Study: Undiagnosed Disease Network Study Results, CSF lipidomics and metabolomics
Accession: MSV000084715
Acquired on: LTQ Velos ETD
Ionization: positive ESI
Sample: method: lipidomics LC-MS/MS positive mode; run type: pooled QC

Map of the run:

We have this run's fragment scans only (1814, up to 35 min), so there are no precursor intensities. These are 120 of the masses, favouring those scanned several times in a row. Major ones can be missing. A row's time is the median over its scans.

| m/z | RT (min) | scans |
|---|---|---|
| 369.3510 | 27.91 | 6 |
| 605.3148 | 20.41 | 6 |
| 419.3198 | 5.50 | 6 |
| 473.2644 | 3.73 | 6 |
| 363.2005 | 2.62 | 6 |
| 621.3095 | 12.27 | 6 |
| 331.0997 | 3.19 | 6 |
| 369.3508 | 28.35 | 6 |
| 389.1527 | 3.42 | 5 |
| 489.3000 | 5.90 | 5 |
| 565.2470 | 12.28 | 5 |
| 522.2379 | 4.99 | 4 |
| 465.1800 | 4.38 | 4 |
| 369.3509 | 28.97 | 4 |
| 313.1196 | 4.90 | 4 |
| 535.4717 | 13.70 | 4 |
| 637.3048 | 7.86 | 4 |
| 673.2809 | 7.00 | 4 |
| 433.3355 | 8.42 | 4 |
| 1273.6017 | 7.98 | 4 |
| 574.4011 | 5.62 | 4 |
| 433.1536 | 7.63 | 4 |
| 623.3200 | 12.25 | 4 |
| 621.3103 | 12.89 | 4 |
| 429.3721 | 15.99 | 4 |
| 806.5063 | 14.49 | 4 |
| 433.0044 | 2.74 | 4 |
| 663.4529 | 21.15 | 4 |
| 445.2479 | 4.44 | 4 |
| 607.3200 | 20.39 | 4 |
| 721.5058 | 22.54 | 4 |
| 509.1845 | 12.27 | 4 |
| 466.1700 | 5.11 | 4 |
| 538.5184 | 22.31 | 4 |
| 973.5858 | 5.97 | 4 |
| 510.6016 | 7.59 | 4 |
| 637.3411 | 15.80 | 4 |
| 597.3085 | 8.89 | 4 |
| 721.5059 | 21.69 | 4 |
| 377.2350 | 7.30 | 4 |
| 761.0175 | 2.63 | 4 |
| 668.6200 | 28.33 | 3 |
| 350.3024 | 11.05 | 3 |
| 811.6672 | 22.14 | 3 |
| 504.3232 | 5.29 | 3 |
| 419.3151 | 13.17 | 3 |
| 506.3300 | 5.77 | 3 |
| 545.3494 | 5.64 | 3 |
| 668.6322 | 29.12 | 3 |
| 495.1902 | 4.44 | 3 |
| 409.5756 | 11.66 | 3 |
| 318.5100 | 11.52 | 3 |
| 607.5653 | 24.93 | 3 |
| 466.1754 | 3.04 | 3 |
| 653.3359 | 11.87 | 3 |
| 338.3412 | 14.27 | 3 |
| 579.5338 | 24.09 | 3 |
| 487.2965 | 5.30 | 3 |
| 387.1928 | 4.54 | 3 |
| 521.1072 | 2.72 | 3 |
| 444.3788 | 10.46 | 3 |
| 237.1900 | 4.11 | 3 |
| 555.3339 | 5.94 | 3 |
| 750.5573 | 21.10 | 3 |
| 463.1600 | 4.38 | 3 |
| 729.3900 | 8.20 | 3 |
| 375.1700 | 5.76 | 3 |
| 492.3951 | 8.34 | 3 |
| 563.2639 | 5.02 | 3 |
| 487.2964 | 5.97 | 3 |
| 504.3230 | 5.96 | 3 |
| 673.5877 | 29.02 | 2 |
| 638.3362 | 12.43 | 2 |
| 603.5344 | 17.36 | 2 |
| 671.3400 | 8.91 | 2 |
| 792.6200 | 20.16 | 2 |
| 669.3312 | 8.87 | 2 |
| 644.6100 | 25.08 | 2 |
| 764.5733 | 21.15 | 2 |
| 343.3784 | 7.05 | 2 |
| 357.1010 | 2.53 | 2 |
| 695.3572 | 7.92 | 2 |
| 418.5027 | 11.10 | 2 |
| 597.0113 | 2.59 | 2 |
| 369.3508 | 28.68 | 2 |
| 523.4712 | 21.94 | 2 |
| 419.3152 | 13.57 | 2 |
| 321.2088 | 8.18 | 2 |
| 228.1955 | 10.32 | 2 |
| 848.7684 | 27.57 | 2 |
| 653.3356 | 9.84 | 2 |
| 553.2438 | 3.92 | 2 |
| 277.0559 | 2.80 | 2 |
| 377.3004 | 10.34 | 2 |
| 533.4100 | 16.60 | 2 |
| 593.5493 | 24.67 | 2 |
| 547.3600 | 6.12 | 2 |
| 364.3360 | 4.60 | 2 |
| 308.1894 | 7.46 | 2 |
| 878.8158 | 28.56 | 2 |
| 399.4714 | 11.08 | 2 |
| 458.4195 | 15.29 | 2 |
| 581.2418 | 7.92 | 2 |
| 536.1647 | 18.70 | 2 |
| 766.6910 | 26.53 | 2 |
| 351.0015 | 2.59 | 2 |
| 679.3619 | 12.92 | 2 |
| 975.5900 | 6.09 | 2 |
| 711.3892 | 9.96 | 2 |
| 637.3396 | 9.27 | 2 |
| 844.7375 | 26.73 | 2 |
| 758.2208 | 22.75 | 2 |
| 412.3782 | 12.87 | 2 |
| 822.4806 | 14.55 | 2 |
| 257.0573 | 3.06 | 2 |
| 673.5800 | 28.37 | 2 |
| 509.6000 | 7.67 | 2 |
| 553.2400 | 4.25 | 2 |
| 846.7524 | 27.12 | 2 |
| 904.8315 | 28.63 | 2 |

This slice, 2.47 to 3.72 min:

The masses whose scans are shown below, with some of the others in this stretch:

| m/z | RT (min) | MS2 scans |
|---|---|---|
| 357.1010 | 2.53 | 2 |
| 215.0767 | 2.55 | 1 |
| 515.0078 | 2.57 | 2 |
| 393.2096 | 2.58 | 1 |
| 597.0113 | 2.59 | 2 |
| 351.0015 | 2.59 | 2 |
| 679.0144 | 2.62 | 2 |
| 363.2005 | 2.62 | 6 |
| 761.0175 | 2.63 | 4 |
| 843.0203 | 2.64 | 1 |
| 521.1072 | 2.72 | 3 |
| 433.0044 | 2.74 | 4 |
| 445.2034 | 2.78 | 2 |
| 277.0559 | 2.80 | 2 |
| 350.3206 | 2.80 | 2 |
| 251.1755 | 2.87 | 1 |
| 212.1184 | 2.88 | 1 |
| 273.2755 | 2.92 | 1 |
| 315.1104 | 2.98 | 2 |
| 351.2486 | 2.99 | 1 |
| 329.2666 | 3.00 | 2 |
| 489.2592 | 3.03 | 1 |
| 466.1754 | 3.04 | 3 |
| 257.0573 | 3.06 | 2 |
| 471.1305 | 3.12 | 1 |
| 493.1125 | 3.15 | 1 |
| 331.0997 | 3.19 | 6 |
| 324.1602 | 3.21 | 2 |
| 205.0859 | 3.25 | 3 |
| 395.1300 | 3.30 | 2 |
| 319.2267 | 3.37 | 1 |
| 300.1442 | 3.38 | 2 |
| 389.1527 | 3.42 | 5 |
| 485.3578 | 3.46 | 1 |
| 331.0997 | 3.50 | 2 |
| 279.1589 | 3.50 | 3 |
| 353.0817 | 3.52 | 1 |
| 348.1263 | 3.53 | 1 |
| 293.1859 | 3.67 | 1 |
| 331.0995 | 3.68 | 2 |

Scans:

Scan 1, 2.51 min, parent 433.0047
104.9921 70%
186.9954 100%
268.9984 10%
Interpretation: Probably not a sample metabolite as such: salt cluster ion, C10H15O10Na6+. (p = 0.87)

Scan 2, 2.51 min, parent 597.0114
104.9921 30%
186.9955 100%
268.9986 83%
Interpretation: Probably not a sample metabolite as such: salt cluster ion, C14H21O14Na8+. (p = 0.94)

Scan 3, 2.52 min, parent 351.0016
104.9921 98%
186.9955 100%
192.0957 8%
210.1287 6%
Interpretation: Probably not a sample metabolite as such: salt cluster ion, C8H12O8Na5+. (p = 0.97)

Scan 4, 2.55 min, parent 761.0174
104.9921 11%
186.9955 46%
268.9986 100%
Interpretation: Probably not a sample metabolite as such: salt cluster ion, C18H27O18Na10+. (p = 0.85)

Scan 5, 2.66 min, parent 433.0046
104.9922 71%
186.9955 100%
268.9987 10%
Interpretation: Probably not a sample metabolite as such: salt cluster ion, C10H15O10Na6+. (p = 0.87)

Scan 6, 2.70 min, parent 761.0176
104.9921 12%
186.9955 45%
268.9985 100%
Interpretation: Probably not a sample metabolite as such: salt cluster ion, C18H27O18Na10+. (p = 0.85)

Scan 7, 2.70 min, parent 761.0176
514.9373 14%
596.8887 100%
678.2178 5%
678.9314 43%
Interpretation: Probably not a sample metabolite as such: salt cluster ion, C18H27O18Na10+. This scan alone may not settle the call. (p = 0.84)

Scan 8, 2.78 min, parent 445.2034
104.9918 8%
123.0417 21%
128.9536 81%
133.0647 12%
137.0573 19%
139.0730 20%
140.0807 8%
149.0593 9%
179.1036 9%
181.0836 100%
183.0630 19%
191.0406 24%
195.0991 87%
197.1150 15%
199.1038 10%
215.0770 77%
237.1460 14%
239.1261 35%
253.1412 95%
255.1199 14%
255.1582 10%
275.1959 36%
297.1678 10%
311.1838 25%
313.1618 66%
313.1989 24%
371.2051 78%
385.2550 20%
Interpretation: Losses from the precursor: C5H8O4 to 313.1618.

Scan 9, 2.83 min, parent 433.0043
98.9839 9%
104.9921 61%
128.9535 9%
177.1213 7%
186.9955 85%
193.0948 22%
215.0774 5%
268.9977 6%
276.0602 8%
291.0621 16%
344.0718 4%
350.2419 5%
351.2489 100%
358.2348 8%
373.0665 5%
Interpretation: Probably not a sample metabolite as such: salt cluster ion, C10H15O10Na6+. This scan alone may not settle the call. (p = 0.85)

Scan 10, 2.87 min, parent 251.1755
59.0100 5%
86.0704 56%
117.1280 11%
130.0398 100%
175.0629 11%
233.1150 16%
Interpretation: By mass alone: 117.1280 C7H17O+.

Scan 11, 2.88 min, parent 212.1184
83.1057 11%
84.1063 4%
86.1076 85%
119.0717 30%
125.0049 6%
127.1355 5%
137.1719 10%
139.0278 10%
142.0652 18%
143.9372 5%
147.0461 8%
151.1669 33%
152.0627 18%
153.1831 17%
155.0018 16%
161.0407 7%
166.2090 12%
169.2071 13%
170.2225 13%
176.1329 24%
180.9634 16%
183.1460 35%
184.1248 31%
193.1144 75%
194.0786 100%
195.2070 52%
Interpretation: Losses from the precursor: CO to 184.1248. By mass alone: 142.0652 C10H8N+.

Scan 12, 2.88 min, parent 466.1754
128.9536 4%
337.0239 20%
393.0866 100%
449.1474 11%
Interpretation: No confident match or formula.

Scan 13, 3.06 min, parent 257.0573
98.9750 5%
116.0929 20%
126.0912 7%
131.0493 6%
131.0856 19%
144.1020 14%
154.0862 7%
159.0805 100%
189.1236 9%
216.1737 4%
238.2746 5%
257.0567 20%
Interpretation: Losses from the precursor: H3PO4 to 159.0805. By mass alone: 154.0862 C8H12NO2+, 131.0856 C10H11+, 126.0912 C7H12NO+.

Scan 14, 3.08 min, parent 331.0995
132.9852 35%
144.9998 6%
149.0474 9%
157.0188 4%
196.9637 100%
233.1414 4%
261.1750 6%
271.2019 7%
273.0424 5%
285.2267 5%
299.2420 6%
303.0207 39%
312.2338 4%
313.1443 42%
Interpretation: Best ion formula, uncertain: C18H19O4S+. This scan alone may not settle the call.

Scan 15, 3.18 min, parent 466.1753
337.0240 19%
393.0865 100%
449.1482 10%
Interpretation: Tentative formulas, best first: C28H24N3O4+, score 0.85; C19H34NO8P2+, score 0.11. Under C28H24N3O4+: assigned ions: 449.1482 C28H21N2O4+, 393.0865 C24H13N2O4+.

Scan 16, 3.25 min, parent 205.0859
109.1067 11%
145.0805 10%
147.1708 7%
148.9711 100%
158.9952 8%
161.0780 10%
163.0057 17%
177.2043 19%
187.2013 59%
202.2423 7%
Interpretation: Best ion formula, uncertain: C12H13O3+. This scan alone may not settle the call. Much of the strong signal is not assigned to this ion.

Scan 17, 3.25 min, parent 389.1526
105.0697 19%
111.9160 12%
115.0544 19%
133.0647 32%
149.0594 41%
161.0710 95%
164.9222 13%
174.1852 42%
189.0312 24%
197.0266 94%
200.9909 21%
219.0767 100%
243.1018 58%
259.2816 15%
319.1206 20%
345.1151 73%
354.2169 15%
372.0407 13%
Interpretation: Tentative formulas, best first: C20H25N2O4S+, score 0.80. The first would be C20H24N2O4S as [M+H]+. Under C20H25N2O4S+: assigned product ions: 345.1151 C19H21O4S+, 243.1018 C15H15O3+, 219.0767 C11H11N2O3+, 197.0266 C9H9O3S+, 161.0710 C9H9N2O+, 149.0594 C9H9O2+.

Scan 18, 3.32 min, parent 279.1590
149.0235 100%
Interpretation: Tentatively Dibutyl phthalate, CCCCOC(=O)c1ccccc1C(=O)OCCCC or a related isomer (C16H22O4, [M+H]+). (p = 0.51)

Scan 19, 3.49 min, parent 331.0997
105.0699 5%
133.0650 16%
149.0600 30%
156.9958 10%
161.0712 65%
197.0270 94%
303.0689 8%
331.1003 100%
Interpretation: Peaks explained: 197.0270 C9H9O3S+, 149.0600 C9H9O2+, 133.0650 C9H9O+. [M+H]+, C18H18O4S, C=CCc1cc(S(=O)(=O)c2ccc(O)c(CC=C)c2)ccc1O, 4,4'-Sulfonylbis[2-(prop-2-en-1-yl)phenol] [level 2]

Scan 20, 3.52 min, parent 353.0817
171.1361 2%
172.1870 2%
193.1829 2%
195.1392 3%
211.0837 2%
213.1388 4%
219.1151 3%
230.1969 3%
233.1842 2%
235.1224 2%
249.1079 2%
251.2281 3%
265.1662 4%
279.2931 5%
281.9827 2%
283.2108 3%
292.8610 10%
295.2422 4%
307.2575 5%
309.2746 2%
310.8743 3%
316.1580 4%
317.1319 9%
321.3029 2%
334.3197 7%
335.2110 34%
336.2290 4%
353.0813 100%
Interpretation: Comes out with scan 19, and together they fit one molecule, C18H18O4S, as [M+H]+ there and [M+Na]+ here. The ion is then C18H18NaO4S+.

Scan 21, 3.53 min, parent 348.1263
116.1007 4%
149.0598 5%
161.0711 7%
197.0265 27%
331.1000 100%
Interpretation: Appears at about the same time as scan 19, and together they fit one molecule, C18H18O4S, as [M+H]+ there and [M+NH4]+ here. That would make the ion C18H22NO4S+.

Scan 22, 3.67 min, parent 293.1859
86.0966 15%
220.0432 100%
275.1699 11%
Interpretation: Best ion formula, uncertain: C16H25N2O3+. Much of the strong signal is not assigned to this ion.

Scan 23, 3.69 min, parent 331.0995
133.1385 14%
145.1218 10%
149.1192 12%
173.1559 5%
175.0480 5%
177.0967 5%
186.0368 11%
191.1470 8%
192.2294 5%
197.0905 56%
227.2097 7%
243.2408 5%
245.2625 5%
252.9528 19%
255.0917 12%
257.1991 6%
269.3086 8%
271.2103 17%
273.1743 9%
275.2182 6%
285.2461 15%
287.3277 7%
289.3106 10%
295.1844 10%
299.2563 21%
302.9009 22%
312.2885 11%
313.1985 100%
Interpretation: Best ion formula, uncertain: C18H19O4S+. This scan alone may not settle the call.

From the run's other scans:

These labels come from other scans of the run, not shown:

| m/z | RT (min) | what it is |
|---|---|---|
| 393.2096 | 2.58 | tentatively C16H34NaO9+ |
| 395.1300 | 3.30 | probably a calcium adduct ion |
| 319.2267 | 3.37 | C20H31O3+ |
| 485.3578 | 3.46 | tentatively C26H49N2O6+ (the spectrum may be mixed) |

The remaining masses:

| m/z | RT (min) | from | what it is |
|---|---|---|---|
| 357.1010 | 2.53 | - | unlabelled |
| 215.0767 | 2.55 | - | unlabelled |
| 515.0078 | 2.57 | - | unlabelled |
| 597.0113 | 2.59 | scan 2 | probably a salt cluster ion |
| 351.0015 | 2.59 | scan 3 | probably a salt cluster ion |
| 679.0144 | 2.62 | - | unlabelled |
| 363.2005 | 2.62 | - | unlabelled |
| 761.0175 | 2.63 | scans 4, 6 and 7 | probably a salt cluster ion |
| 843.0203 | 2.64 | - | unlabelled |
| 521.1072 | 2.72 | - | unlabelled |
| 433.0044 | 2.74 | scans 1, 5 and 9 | probably a salt cluster ion |
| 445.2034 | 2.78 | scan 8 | unlabelled |
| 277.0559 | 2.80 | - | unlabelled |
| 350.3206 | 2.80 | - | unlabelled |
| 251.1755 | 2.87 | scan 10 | unlabelled |
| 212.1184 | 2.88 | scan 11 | unlabelled |
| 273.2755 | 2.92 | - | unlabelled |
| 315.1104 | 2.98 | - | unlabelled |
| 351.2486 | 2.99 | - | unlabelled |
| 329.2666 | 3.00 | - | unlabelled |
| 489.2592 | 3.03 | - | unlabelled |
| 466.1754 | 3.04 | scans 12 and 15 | unlabelled |
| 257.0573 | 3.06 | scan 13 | unlabelled |
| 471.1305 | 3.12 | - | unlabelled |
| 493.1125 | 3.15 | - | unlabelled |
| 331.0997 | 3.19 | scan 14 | tentatively C18H19O4S+ |
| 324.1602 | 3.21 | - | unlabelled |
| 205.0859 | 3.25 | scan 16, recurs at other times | tentatively C12H13O3+ (the spectrum may be mixed) (perhaps background, or a peak's tail) |
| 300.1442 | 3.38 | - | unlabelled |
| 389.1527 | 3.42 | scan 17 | unlabelled |
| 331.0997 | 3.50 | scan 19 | putatively 4,4'-Sulfonylbis[2-(prop-2-en-1-yl)phenol], C18H18O4S [M+H]+, usually a lab contaminant |
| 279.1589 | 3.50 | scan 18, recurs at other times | tentatively Dibutyl phthalate or an isomer, C16H22O4 [M+H]+, usually a lab contaminant (perhaps background, or a peak's tail) |
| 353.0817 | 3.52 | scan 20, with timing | probably [M+Na]+ of the molecule that gives 331.0997 (putatively 4,4'-Sulfonylbis[2-(prop-2-en-1-yl)phenol]), usually a lab contaminant |
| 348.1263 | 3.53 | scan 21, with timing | probably [M+NH4]+ of the molecule that gives 331.0997 (putatively 4,4'-Sulfonylbis[2-(prop-2-en-1-yl)phenol]), usually a lab contaminant |
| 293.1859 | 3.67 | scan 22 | tentatively C16H25N2O3+ (the spectrum may be mixed) |
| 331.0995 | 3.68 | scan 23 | tentatively C18H19O4S+ |

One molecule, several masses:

- At 3.50 min, 3 masses probably come from one molecule, putatively 4,4'-Sulfonylbis[2-(prop-2-en-1-yl)phenol] (C18H18O4S), usually a lab contaminant: 331.0997 [M+H]+, 353.0817 [M+Na]+ and 348.1263 [M+NH4]+.